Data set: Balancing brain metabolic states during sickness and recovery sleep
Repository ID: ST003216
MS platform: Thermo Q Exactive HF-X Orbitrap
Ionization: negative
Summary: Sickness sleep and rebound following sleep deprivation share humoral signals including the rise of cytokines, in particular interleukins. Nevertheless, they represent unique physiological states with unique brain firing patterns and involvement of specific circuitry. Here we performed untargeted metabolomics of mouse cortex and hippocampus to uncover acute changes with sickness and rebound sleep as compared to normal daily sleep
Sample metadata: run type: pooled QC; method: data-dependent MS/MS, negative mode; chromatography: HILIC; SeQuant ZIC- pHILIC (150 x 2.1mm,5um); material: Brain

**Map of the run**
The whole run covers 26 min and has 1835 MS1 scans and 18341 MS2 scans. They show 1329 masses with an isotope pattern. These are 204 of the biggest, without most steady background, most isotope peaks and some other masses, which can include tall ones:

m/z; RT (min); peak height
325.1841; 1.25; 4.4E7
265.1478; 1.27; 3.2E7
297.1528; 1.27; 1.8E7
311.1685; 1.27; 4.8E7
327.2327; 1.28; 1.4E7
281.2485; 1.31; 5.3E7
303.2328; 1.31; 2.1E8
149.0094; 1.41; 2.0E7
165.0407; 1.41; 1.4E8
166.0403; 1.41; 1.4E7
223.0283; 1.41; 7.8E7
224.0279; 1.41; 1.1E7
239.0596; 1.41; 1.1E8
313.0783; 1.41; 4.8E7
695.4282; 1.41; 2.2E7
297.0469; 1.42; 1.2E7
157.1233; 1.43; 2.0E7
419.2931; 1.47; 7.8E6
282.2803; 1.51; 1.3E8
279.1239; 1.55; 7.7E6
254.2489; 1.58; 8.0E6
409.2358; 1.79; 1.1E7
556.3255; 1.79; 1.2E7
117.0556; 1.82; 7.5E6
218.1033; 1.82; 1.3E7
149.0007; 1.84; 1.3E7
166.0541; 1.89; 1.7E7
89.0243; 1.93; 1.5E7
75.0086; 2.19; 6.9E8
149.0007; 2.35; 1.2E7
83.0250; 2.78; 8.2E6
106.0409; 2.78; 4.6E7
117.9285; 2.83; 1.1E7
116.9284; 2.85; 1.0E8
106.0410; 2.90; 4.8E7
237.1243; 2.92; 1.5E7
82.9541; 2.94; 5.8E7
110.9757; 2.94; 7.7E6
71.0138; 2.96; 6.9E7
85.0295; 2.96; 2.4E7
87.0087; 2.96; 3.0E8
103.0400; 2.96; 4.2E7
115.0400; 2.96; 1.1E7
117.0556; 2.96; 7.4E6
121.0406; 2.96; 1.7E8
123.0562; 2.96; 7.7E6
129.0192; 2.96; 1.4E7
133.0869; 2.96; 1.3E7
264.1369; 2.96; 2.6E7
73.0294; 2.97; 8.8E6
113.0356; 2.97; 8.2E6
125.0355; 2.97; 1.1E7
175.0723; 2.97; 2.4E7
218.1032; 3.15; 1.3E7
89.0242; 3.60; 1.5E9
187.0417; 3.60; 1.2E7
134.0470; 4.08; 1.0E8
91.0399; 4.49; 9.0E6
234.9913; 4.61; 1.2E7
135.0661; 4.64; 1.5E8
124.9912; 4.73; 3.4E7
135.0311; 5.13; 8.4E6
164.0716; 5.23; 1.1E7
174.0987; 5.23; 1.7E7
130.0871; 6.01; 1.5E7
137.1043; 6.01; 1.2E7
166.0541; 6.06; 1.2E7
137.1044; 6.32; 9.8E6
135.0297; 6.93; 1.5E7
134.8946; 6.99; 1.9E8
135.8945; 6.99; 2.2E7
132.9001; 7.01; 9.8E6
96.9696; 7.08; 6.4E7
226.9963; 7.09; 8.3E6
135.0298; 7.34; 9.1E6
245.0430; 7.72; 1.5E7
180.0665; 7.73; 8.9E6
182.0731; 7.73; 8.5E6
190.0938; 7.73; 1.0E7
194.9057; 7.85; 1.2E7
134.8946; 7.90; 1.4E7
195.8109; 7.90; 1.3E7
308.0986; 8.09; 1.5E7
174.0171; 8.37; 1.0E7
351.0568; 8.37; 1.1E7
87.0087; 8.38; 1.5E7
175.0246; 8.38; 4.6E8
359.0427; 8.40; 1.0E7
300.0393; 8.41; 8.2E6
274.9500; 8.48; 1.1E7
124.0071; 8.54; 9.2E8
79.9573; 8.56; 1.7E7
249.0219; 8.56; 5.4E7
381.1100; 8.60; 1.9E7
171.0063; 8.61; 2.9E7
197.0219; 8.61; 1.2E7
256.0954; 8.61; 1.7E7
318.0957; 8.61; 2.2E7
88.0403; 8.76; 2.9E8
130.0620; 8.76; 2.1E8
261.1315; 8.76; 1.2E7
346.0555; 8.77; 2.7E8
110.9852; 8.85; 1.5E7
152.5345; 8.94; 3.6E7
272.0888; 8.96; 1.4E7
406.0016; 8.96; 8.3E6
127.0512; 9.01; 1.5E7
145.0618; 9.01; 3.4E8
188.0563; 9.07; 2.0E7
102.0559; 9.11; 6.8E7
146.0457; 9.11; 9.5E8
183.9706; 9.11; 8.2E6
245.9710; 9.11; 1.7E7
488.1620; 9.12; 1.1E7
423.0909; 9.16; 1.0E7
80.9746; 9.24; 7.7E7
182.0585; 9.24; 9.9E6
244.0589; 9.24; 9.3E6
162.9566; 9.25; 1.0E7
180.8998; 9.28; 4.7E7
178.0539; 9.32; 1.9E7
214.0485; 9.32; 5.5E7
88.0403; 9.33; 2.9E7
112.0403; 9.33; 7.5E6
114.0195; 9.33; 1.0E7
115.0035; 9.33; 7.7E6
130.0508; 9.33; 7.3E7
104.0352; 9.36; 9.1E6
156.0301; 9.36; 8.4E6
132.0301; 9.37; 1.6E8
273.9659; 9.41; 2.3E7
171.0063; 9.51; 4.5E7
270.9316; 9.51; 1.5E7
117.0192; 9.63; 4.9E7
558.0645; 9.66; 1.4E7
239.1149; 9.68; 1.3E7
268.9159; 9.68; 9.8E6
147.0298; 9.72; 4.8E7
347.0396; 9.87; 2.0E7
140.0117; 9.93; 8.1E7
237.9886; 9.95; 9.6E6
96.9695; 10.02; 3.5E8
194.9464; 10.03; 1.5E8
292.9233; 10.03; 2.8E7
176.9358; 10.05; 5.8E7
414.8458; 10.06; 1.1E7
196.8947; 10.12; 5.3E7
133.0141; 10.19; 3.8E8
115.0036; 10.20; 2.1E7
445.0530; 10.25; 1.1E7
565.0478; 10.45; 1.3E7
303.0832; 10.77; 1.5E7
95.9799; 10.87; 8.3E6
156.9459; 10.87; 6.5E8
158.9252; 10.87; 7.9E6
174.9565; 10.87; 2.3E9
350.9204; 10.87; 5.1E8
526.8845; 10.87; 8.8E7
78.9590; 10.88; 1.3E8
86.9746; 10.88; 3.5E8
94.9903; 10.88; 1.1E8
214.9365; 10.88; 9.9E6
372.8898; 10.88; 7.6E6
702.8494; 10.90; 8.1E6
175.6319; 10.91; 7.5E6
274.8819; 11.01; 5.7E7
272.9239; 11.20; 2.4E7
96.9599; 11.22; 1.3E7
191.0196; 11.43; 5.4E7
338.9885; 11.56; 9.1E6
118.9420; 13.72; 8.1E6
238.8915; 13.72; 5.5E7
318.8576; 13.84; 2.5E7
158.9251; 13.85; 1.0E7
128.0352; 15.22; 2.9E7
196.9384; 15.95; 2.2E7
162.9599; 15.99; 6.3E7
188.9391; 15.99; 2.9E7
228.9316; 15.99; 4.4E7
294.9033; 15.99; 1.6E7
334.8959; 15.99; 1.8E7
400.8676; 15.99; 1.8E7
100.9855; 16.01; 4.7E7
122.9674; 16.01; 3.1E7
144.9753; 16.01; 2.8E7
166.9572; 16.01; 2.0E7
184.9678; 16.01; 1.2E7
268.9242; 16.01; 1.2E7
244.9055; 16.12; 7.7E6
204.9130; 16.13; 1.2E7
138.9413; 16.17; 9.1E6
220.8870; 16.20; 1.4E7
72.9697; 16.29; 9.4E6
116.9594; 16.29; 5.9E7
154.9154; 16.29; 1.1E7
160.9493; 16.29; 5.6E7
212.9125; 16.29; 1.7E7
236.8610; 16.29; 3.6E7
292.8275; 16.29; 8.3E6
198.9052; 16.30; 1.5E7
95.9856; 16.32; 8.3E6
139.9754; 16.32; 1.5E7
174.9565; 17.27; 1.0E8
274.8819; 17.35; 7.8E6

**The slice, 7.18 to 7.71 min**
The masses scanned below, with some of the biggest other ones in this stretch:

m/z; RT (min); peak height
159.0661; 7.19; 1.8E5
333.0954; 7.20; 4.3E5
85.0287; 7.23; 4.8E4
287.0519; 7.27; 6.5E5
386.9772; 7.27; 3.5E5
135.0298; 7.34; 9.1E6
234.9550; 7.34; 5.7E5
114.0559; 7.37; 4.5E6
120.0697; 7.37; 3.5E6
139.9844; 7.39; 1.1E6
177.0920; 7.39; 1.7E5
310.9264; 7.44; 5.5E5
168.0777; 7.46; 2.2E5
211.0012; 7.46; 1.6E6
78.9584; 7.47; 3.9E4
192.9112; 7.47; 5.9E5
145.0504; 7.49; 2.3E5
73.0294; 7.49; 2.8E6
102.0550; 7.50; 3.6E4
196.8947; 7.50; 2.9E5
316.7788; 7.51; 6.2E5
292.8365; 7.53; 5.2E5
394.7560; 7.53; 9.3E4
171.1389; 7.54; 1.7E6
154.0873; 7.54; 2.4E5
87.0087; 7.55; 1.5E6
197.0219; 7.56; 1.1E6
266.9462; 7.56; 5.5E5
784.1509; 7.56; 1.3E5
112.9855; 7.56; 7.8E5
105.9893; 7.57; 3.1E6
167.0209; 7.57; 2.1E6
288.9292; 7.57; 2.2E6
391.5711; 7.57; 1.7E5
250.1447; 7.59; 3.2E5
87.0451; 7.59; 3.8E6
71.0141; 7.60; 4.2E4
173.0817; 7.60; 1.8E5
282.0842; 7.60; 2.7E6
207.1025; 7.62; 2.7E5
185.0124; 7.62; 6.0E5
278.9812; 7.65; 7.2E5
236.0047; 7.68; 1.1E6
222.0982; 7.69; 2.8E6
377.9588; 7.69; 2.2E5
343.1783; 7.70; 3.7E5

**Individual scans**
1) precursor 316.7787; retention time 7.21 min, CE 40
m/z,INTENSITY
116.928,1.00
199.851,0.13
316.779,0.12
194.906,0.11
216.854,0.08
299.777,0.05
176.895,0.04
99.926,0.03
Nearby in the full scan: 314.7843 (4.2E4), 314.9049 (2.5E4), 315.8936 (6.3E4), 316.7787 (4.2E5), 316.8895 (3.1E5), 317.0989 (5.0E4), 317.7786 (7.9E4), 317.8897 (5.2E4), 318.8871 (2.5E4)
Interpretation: Reads as inorganic or metal-containing ion.

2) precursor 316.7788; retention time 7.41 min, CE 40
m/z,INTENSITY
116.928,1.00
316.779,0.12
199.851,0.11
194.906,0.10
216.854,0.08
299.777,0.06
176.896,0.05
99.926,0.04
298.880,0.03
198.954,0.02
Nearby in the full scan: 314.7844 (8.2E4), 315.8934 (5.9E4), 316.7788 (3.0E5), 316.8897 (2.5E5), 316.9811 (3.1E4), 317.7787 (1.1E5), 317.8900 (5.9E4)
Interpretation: Reads as inorganic or metal-containing ion.

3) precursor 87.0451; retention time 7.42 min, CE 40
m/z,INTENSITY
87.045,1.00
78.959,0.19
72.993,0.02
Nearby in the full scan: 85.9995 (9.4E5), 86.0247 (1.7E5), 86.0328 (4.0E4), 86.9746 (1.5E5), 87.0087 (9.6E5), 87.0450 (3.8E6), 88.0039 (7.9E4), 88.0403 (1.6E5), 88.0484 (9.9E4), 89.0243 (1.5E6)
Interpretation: Ion C4H7O2-, likely [M-H]- of C4H8O2; structure open.

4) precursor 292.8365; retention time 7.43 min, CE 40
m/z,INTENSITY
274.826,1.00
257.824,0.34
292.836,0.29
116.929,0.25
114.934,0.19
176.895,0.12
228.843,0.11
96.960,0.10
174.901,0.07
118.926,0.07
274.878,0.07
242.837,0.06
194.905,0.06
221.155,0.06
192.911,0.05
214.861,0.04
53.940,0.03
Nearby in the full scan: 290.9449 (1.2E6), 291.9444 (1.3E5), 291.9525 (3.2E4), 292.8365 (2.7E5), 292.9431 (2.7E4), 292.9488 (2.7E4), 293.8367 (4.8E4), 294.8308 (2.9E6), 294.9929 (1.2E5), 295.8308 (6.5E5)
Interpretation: Reads as inorganic or metal-containing ion.

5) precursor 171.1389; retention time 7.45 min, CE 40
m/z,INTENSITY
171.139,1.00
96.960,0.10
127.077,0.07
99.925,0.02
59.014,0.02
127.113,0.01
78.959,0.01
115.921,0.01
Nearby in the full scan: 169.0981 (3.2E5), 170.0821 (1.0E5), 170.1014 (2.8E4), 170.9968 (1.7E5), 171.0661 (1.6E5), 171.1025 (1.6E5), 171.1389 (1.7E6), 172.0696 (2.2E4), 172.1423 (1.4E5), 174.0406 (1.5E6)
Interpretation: Ion C10H19O2-, likely [M-H]- of C10H20O2; structure open.

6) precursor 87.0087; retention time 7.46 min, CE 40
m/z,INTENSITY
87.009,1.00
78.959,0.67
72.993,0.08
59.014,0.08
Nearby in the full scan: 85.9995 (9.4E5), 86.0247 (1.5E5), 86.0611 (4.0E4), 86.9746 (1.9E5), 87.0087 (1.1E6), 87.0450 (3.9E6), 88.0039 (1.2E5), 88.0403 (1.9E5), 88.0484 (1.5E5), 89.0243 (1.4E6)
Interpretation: Ion C3H3O3-, likely [M-H]- of C3H4O3; structure open. The spectrum may be mixed.

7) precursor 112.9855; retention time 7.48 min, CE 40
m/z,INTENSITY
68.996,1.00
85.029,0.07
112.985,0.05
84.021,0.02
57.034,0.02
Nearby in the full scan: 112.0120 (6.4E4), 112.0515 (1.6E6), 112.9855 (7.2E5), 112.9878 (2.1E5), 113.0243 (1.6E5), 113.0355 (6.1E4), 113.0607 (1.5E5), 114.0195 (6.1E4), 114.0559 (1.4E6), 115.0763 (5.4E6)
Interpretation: [M-H]- of C2HF3O2, probably Trifluoroacetic acid, O=C(O)C(F)(F)F.
Peaks:
112.985 C2F3O2- (precursor)
68.996 CF3-
Ranked candidates for C2HF3O2 [M-H]-:
Trifluoroacetic acid, O=C(O)C(F)(F)F: 0.81
none of these: 0.19

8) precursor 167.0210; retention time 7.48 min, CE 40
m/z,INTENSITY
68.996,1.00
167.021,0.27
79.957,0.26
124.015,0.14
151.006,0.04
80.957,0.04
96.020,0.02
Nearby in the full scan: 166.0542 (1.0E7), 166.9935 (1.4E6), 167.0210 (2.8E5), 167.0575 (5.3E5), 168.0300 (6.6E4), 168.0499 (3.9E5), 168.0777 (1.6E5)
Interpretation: The ion is C5H3N4O3-. Some main peaks are unassigned, so the spectrum may be mixed. The spectrum may be mixed.

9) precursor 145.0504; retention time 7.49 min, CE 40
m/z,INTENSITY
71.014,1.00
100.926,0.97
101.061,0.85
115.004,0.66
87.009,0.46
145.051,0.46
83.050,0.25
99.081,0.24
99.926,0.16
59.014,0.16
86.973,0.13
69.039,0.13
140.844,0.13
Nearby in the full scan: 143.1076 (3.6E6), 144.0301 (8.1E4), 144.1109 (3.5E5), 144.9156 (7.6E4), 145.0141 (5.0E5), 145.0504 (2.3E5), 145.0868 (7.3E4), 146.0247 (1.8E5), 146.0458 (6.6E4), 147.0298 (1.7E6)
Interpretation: The ion is C6H9O4-.
Peaks:
145.051 C6H9O4- (precursor)
115.004 C4H3O4-
101.061 C5H9O2-
87.009 C3H3O3-
83.050 C5H7O-
71.014 C3H3O2-
59.014 C2H3O2-

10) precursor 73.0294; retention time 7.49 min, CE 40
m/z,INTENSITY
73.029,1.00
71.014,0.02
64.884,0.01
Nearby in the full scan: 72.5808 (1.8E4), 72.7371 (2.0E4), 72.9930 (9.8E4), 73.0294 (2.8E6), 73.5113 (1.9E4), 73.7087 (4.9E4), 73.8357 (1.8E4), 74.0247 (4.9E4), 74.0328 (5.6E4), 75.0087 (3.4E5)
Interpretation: The ion is C3H5O2-. This scan alone may not settle the call.

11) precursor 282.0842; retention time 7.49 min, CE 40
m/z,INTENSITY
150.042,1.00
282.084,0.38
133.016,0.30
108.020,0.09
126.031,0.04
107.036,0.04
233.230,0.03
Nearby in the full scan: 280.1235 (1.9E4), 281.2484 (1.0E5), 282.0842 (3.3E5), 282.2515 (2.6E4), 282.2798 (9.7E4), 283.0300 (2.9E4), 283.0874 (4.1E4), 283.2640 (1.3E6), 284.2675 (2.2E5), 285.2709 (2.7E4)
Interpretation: Level 2: Guanosine | C10H13N5O5 | [M-H]- | Nc1nc(=O)c2ncn(C3OC(CO)C(O)C3O)c2[nH]1.
Peaks:
282.084 C10H12N5O5- (precursor)
150.042 C5H4N5O- from *n1cnc2c(=O)nc(N)[nH]c21
126.031 C4H4N3O2-
108.020 C4H2N3O-
107.036 C4H3N4-

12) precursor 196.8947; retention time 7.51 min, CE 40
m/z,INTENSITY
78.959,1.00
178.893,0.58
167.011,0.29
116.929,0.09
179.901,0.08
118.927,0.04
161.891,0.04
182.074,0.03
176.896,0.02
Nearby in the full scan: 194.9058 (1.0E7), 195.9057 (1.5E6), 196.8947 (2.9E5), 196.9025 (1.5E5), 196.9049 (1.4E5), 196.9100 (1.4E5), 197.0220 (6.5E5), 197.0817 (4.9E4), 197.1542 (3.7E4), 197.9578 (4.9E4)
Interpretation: Reads as inorganic or metal-containing ion. The spectrum may be mixed.

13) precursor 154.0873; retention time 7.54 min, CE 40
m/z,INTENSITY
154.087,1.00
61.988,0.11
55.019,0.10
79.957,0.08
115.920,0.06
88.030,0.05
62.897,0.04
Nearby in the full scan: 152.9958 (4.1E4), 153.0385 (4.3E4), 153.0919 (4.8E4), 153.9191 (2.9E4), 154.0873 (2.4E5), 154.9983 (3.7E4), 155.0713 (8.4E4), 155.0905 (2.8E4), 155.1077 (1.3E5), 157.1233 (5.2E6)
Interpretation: Tentative composition C8H12NO2-.

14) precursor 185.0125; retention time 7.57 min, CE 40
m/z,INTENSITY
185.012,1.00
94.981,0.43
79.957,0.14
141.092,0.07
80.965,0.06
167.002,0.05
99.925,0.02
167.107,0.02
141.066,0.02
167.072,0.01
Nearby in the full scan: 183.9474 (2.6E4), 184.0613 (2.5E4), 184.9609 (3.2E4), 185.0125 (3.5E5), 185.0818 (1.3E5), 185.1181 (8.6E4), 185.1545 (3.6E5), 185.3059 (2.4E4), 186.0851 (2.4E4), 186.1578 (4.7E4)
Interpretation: Ion C4H9O6S-, likely [M-H]- of C4H10O6S; structure open.
Peaks:
185.012 C4H9O6S- (precursor)
167.002 C4H7O5S-
94.981 CH3O3S-
80.965 HO3S-
Ranked candidates for C4H10O6S [M-H]-:
O=S(=O)(O)CC(O)C(O)CO (in silico): 0.16
2,3-dihydroxypropoxymethanesulfonic acid, O=S(=O)(O)COCC(O)CO: 0.06
O=S(=O)(O)C(CO)C(O)CO (in silico): 0.04
none of these: 0.74

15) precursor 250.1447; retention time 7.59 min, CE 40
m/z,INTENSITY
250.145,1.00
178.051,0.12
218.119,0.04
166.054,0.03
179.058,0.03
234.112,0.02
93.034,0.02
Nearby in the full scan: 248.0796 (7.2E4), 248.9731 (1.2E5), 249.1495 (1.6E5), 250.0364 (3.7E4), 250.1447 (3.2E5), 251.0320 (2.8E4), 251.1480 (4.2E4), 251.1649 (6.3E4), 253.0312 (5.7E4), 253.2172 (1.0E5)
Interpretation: Ion C14H20NO3-, likely [M-H]- of C14H21NO3; structure open.
Peaks:
250.145 C14H20NO3- (precursor)
218.119 C13H16NO2-
179.058 C9H9NO3-•
178.051 C9H8NO3-
93.034 C6H5O-

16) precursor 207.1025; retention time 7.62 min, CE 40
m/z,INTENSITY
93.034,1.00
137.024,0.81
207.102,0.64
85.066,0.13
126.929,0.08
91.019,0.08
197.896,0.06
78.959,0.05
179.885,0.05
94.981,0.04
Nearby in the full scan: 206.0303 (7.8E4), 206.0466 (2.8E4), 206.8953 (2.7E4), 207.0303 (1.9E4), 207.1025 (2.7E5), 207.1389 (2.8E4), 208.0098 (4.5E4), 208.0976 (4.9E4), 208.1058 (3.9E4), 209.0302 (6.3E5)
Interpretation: Ion C12H15O3-, likely [M-H]- of C12H16O3; structure open.
Peaks:
207.102 C12H15O3- (precursor)
137.024 C7H5O3-
93.034 C6H5O-
85.066 C5H9O-
Ranked candidates for C12H16O3 [M-H]-:
Isoamyl salicylate, CC(C)CCOC(=O)c1ccccc1O: 0.32
Amyl salicylate, CCCCCOC(=O)c1ccccc1O: 0.21
2-methylbutyl 2-hydroxybenzoate, CCC(C)COC(=O)c1ccccc1O: 0.04
none of these: 0.43

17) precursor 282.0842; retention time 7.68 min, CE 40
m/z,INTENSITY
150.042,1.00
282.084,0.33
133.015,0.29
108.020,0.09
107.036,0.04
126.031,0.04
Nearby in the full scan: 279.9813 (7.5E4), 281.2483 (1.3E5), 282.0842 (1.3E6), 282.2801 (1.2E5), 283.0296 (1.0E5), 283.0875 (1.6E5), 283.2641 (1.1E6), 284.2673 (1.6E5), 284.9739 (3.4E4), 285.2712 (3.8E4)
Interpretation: Neutral formula C10H13N5O5 ([M-H]-); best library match Guanosine, SMILES Nc1nc(=O)c2ncn(C3OC(CO)C(O)C3O)c2[nH]1.
Peaks:
282.084 C10H12N5O5- (precursor)
150.042 C5H4N5O- from *n1cnc2c(=O)nc(N)[nH]c21
126.031 C4H4N3O2-
108.020 C4H2N3O-
107.036 C4H3N4-

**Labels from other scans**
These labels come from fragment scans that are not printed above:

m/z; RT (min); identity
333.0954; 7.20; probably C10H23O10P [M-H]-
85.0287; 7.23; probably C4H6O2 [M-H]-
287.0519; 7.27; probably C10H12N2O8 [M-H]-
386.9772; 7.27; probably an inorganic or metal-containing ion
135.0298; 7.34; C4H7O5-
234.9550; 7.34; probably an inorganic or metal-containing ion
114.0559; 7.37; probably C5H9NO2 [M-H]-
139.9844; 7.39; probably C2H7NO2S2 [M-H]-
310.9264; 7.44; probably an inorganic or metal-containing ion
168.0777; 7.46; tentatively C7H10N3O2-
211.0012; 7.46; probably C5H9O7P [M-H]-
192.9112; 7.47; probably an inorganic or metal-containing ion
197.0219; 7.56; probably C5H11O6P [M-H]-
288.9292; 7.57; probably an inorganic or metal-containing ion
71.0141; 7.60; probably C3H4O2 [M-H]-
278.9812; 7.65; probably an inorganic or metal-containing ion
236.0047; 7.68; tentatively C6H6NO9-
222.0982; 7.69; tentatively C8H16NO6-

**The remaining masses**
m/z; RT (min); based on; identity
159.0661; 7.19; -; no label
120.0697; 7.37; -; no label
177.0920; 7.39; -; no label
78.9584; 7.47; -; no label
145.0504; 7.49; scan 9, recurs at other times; C6H9O4- (perhaps background, or a peak's tail)
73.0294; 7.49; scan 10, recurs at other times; probably C3H5O2- (perhaps background, or a peak's tail)
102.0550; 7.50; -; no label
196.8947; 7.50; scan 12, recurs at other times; probably an inorganic or metal-containing ion (perhaps background, or a peak's tail)
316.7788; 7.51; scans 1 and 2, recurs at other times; probably an inorganic or metal-containing ion (perhaps background, or a peak's tail)
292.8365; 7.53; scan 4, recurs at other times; probably an inorganic or metal-containing ion (perhaps background, or a peak's tail)
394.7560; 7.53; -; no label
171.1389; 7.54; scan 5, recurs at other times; probably C10H20O2 [M-H]- (perhaps background, or a peak's tail)
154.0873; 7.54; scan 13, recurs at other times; tentatively C8H12NO2- (perhaps background, or a peak's tail)
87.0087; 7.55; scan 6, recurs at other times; probably C3H4O3 [M-H]- (the spectrum may be mixed) (perhaps background, or a peak's tail)
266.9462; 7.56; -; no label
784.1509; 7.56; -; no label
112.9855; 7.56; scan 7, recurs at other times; likely Trifluoroacetic acid, C2HF3O2 [M-H]-, usually a lab contaminant (perhaps background, or a peak's tail)
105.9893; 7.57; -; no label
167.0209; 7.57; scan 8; probably C5H3N4O3- (the spectrum may be mixed)
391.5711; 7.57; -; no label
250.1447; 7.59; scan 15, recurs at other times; probably C14H21NO3 [M-H]- (perhaps background, or a peak's tail)
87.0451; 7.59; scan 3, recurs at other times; probably C4H8O2 [M-H]- (perhaps background, or a peak's tail)
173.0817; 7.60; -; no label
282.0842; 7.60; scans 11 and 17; putatively Guanosine, C10H13N5O5 [M-H]-
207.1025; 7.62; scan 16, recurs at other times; probably C12H16O3 [M-H]- (perhaps background, or a peak's tail)
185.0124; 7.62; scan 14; probably C4H10O6S [M-H]-
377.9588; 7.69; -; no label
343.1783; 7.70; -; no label